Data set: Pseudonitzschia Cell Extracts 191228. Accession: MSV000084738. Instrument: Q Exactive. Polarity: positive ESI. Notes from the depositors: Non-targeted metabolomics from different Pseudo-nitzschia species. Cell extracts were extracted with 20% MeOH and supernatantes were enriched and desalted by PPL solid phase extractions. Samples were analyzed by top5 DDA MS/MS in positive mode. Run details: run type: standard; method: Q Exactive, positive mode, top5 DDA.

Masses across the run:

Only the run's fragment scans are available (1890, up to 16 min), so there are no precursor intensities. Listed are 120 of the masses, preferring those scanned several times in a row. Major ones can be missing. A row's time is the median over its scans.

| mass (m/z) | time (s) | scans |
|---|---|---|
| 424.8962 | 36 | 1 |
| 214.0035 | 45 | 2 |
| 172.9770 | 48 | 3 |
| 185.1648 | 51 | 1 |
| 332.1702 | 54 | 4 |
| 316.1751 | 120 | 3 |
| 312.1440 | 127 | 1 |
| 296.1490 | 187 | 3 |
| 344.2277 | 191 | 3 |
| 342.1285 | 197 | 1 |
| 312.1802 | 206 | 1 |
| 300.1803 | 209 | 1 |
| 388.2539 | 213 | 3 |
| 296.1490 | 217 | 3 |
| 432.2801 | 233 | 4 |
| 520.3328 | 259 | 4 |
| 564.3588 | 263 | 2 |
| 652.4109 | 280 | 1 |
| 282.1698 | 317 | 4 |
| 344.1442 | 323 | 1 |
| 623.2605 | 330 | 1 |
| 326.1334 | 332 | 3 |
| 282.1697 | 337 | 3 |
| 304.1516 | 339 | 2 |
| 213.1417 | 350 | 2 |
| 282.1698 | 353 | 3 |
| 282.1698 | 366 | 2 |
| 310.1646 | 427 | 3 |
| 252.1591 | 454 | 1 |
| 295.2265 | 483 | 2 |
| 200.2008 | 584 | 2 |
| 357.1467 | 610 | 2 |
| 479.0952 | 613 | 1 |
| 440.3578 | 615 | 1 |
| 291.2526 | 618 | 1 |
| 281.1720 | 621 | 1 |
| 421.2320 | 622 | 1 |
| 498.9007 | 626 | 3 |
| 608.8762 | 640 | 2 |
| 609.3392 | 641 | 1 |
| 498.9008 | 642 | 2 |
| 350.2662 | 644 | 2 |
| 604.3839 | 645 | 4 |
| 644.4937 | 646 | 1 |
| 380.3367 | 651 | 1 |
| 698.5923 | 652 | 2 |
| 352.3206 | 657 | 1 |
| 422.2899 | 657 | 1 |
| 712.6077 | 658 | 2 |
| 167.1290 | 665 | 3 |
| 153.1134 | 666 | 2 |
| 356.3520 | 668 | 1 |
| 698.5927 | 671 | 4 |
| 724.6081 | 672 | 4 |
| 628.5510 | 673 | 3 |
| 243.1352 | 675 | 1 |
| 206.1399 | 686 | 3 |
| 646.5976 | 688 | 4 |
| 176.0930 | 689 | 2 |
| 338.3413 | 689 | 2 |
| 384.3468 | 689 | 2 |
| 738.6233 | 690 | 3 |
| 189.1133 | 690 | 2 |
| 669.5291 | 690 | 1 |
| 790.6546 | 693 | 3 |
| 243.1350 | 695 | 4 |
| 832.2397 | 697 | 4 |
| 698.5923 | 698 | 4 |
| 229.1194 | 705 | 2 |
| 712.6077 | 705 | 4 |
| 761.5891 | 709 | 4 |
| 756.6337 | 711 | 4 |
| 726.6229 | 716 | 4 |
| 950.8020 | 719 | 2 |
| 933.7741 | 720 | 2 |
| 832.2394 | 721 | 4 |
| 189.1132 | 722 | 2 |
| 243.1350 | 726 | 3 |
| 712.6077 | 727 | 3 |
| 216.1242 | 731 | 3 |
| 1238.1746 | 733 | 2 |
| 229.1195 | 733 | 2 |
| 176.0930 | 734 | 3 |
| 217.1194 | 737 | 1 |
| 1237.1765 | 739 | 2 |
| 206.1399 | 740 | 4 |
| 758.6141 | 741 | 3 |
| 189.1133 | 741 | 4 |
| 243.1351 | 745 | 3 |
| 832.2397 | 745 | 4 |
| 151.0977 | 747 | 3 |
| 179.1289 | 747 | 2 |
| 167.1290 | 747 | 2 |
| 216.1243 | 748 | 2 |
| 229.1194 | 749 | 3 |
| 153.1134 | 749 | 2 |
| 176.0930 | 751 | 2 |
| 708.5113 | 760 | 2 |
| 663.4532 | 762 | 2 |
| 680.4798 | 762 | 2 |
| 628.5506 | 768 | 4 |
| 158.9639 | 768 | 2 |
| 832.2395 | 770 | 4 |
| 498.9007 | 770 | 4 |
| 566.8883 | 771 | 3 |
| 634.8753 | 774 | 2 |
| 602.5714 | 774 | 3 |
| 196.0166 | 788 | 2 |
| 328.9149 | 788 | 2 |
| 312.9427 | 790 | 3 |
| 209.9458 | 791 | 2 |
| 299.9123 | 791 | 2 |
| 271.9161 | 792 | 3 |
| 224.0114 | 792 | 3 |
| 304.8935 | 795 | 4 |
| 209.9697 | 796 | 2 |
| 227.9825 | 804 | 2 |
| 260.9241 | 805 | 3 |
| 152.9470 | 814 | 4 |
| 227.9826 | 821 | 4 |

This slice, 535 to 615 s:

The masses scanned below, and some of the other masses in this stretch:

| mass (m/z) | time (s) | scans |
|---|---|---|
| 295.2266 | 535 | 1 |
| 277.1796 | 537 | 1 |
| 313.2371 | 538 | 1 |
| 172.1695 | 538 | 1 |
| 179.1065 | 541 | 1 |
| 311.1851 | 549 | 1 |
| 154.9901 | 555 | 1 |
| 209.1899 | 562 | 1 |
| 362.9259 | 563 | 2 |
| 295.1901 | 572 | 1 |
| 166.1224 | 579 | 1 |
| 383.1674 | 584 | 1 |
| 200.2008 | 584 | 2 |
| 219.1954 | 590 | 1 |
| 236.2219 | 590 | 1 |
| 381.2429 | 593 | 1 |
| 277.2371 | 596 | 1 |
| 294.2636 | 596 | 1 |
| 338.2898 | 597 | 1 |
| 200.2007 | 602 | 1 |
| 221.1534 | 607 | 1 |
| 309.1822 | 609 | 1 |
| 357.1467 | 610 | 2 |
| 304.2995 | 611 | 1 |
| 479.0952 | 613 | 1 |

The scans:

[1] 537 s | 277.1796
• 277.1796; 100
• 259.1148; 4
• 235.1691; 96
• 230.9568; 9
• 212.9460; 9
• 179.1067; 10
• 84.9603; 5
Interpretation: Ion formula C17H25O3+; adduct and structure open. (p = 0.99).
Annotated peaks: 179.1067 = C11H15O2+ | 235.1691 = C15H23O2+ | 277.1796 = C17H25O3+ precursor

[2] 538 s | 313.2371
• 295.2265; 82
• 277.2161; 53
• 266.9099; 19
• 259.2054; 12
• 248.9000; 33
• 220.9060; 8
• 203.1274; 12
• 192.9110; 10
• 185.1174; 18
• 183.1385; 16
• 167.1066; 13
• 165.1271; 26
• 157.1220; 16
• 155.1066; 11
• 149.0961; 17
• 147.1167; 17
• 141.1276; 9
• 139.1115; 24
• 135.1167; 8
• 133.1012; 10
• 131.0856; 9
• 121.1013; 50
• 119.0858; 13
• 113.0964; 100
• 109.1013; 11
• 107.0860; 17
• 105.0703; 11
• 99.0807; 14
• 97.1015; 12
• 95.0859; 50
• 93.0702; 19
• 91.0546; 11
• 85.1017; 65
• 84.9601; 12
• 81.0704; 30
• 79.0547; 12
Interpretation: Ion formula C18H33O4+; adduct and structure open. (p = 0.99).
Annotated peaks: 79.0547 = C6H7+ | 81.0704 = C6H9+ | 85.1017 = C6H13+ | 91.0546 = C7H7+ | 93.0702 = C7H9+ | 95.0859 = C7H11+ | 97.1015 = C7H13+ | 99.0807 = C6H11O+ | 105.0703 = C8H9+ | 107.0860 = C8H11+ | 109.1013 = C8H13+ | 113.0964 = C7H13O+ | 119.0858 = C9H11+ | 121.1013 = C9H13+ | 131.0856 = C10H11+ | 133.1012 = C10H13+ | 135.1167 = C10H15+ | 139.1115 = C9H15O+ | 141.1276 = C9H17O+ | 147.1167 = C11H15+ | 149.0961 = C10H13O+ | 155.1066 = C9H15O2+ | 157.1220 = C9H17O2+ | 165.1271 = C11H17O+ | 167.1066 = C10H15O2+ | 183.1385 = C11H19O2+ | 185.1174 = C10H17O3+ | 203.1274 = C10H19O4+ | 259.2054 = C18H27O+ | 277.2161 = C18H29O2+ | 295.2265 = C18H31O3+

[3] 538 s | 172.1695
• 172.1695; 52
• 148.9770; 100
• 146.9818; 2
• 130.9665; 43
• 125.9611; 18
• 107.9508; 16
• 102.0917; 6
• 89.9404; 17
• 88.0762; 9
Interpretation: Ion formula probably C10H22NO+. Some main peaks are unassigned, so the spectrum may be mixed.

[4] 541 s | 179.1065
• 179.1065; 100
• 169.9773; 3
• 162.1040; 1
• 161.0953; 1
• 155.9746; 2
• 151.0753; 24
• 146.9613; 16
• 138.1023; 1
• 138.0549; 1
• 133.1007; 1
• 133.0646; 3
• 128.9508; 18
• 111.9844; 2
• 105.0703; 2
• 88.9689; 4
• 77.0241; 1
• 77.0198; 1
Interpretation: C11H15O2+; most likely C11H14O2 as [M+H]+. No structure assigned.

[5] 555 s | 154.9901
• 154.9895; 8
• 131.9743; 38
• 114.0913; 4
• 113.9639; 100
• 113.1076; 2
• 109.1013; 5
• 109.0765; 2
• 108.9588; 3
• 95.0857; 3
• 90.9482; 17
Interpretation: Likely iron adduct ion: FeC4H7N2O+. (p = 0.92)

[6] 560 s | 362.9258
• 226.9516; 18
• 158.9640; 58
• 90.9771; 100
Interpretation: Reads as salt cluster ion. (p = 0.80)

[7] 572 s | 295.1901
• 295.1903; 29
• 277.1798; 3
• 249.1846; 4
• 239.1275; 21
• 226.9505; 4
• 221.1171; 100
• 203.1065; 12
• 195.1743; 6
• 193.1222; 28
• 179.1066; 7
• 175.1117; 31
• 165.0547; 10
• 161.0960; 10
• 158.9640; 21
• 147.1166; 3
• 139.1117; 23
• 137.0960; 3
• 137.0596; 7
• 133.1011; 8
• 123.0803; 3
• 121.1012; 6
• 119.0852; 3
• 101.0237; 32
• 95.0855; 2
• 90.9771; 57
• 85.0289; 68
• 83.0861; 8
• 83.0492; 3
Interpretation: C17H27O4+; most likely C17H26O4 as [M+H]+. No structure assigned. (p = 0.85).
Annotated peaks: 83.0861 = C6H11+ | 85.0289 = C4H5O2+ | 101.0237 = C4H5O3+ | 121.1012 = C9H13+ | 133.1011 = C10H13+ | 137.0596 = C8H9O2+ | 139.1117 = C9H15O+ | 161.0960 = C11H13O+ | 165.0547 = C9H9O3+ | 175.1117 = C12H15O+ | 179.1066 = C11H15O2+ | 193.1222 = C12H17O2+ | 195.1743 = C13H23O+ | 221.1171 = C13H17O3+ | 239.1275 = C13H19O4+ | 295.1903 = C17H27O4+ precursor

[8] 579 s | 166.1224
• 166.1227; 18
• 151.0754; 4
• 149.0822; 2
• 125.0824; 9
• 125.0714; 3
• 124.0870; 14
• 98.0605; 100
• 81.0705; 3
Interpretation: Ion formula C10H16NO+; adduct and structure open. (p = 0.97).
Annotated peaks: 98.0605 = C5H8NO+ | 166.1227 = C10H16NO+ precursor

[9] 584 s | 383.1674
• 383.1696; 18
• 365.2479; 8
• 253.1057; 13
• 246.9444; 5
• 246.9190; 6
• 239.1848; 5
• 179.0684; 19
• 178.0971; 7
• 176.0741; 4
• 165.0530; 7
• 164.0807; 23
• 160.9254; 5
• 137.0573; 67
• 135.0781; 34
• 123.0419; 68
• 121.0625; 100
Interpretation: C17H28NaO8+; most likely C17H28O8 as [M+Na]+. No structure assigned. A better scan would help confirm this. (p = 0.77).
Annotated peaks: 121.0625 = C6H10NaO+ | 123.0419 = C5H8NaO2+ | 135.0781 = C7H12NaO+ | 137.0573 = C6H10NaO2+ | 165.0530 = C7H10NaO3+ | 179.0684 = C8H12NaO3+ | 253.1057 = C11H18NaO5+ | 383.1696 = C17H28NaO8+ precursor

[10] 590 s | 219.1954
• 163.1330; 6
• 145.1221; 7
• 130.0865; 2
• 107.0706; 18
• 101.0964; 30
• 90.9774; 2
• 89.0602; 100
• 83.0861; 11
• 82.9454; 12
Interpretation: Likely 1-[2-(2-butoxyethoxy)ethoxy]butane, CCCCOCCOCCOCCCC (C12H26O3, [M+H]+). (p = 0.71). Likely class: Organooxygen compounds.
Chance of each structure for C12H26O3 [M+H]+: 0.71 1-[2-(2-butoxyethoxy)ethoxy]butane, CCCCOCCOCCOCCCC | 0.29 something else
Annotated peaks: 83.0861 = C6H11+ | 101.0964 = C6H13O+ (*CCOCCCC) | 107.0706 = C4H11O3+ | 145.1221 = C8H17O2+ (*CCOCCOCCCC) | 163.1330 = C8H19O3+ (*OCCOCCOCCCC)

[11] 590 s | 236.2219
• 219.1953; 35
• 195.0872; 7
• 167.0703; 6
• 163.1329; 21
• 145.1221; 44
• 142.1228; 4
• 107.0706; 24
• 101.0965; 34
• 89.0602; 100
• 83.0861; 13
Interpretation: Appears at about the same time as scan 10, and together they fit one molecule, C12H26O3, as [M+H]+ there and [M+NH4]+ here. Likely 1-[2-(2-butoxyethoxy)ethoxy]butane, CCCCOCCOCCOCCCC (C12H26O3, [M+NH4]+). (p = 0.80). Likely class: Organooxygen compounds.
Chance of each structure for C12H26O3 [M+NH4]+: 0.80 1-[2-(2-butoxyethoxy)ethoxy]butane, CCCCOCCOCCOCCCC | 0.20 something else
Annotated peaks: 83.0861 = C6H11+ | 101.0965 = C6H13O+ (*CCOCCCC) | 107.0706 = C4H11O3+ | 163.1329 = C8H19O3+ (*OCCOCCOCCCC) | 219.1953 = C12H27O3+

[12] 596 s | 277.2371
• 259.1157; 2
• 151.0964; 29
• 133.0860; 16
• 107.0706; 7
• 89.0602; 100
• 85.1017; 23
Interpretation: Ion formula C15H33O4+; adduct and structure open. (p = 1.00). Likely class: Organooxygen compounds.
Annotated peaks: 85.1017 = C6H13+ | 107.0706 = C4H11O3+ | 151.0964 = C6H15O4+

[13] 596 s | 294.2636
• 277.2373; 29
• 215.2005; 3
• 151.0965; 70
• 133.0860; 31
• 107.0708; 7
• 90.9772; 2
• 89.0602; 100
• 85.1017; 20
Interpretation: C15H36NO4+; most likely C15H32O4 as [M+NH4]+. No structure assigned. (p = 0.99). Likely class: Organooxygen compounds.
Chance of each structure for C15H32O4 [M+NH4]+: 0.45 2-[2-(2-nonoxyethoxy)ethoxy]ethanol, CCCCCCCCCOCCOCCOCCO | 0.04 2-[2-[2-(7-methyloctoxy)ethoxy]ethoxy]ethanol, CC(C)CCCCCCOCCOCCOCCO | 0.51 something else
Annotated peaks: 85.1017 = C6H13+ | 107.0708 = C4H11O3+ | 151.0965 = C6H15O4+ | 277.2373 = C15H33O4+

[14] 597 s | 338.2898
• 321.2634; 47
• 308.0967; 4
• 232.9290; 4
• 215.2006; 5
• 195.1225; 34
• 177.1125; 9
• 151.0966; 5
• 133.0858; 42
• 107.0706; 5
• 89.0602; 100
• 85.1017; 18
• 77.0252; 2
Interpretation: C17H40NO5+; most likely C17H36O5 as [M+NH4]+. No structure assigned. (p = 1.00). Likely class: Organooxygen compounds.
Chance of each structure for C17H36O5 [M+NH4]+: 0.34 2-[2-[2-(2-nonoxyethoxy)ethoxy]ethoxy]ethanol, CCCCCCCCCOCCOCCOCCOCCO | 0.06 2-[2-[2-[2-(7-methyloctoxy)ethoxy]ethoxy]ethoxy]ethanol, CC(C)CCCCCCOCCOCCOCCOCCO | 0.60 something else
Annotated peaks: 85.1017 = C6H13+ | 107.0706 = C4H11O3+ | 151.0966 = C6H15O4+ | 195.1225 = C8H19O5+ | 321.2634 = C17H37O5+

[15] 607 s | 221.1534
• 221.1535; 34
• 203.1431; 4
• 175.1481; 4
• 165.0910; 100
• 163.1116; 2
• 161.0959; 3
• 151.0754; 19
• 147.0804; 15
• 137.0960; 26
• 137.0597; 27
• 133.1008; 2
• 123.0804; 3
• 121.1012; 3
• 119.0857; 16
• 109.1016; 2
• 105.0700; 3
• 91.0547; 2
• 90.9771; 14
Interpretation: Ion formula C14H21O2+; adduct and structure open. (p = 1.00).
Annotated peaks: 119.0857 = C9H11+ | 137.0597 = C8H9O2+ | 137.0960 = C9H13O+ | 147.0804 = C10H11O+ | 151.0754 = C9H11O2+ | 165.0910 = C10H13O2+ | 221.1535 = C14H21O2+ precursor

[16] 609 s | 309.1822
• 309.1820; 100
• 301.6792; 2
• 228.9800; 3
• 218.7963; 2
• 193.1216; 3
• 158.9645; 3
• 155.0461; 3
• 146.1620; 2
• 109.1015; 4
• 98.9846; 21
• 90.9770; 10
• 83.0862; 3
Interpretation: Unassigned.

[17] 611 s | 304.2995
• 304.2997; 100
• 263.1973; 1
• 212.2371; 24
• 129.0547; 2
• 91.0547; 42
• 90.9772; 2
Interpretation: [M]+ of C21H38N: Benzododecinium, CCCCCCCCCCCC[N+](C)(C)Cc1ccccc1, or an isomer much like it. (p = 0.97). Likely class: Benzene and substituted derivatives.
Annotated peaks: 91.0547 = C7H7+ | 212.2371 = C14H30N+ | 304.2997 = C21H38N+ precursor

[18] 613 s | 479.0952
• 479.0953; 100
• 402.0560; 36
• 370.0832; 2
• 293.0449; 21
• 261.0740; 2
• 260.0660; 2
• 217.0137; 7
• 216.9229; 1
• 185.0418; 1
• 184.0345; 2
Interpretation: C30H23S3+; most likely C30H23S3 as [M]+. No structure assigned.

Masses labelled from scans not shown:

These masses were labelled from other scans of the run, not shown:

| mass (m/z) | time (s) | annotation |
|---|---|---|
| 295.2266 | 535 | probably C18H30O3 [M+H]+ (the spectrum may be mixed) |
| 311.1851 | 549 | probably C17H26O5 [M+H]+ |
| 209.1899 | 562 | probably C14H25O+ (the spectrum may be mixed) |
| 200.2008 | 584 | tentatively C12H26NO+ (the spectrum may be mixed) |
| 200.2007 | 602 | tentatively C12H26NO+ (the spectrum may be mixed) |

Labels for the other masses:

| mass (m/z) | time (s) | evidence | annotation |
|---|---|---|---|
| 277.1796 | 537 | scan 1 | C17H25O3+ |
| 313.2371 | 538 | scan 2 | C18H33O4+ |
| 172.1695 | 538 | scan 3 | tentatively C10H22NO+ (the spectrum may be mixed) |
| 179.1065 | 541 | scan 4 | probably C11H14O2 [M+H]+ |
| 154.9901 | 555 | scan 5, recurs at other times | probably an iron adduct ion (perhaps background, or a peak's tail) |
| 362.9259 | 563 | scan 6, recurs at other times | probably a salt cluster ion (perhaps background, or a peak's tail) |
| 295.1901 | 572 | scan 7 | probably C17H26O4 [M+H]+ |
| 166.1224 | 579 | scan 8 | C10H16NO+ |
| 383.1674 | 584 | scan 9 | probably C17H28O8 [M+Na]+ |
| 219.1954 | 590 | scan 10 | likely 1-[2-(2-butoxyethoxy)ethoxy]butane, C12H26O3 [M+H]+, usually a lab contaminant |
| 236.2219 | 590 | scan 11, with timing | probably [M+NH4]+ of the molecule that gives 219.1954 (likely 1-[2-(2-butoxyethoxy)ethoxy]butane), usually a lab contaminant |
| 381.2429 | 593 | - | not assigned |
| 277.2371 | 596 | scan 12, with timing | probably [M+H]+ of the molecule that gives 294.2636 (C15H32O4) |
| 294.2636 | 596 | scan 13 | probably C15H32O4 [M+NH4]+ |
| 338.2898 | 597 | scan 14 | probably C17H36O5 [M+NH4]+ |
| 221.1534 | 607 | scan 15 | C14H21O2+ |
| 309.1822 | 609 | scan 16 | not assigned |
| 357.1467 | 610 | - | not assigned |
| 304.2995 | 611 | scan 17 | Benzododecinium or an isomer, C21H38N [M]+, usually a lab contaminant |
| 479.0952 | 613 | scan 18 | probably C30H23S3 [M]+ |

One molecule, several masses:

- At 590 s, 2 masses probably come from one molecule, likely 1-[2-(2-butoxyethoxy)ethoxy]butane (C12H26O3), usually a lab contaminant: 219.1954 [M+H]+ and 236.2219 [M+NH4]+.
- At 596 s, 2 masses probably come from one molecule, C15H32O4: 294.2636 [M+NH4]+ and 277.2371 [M+H]+.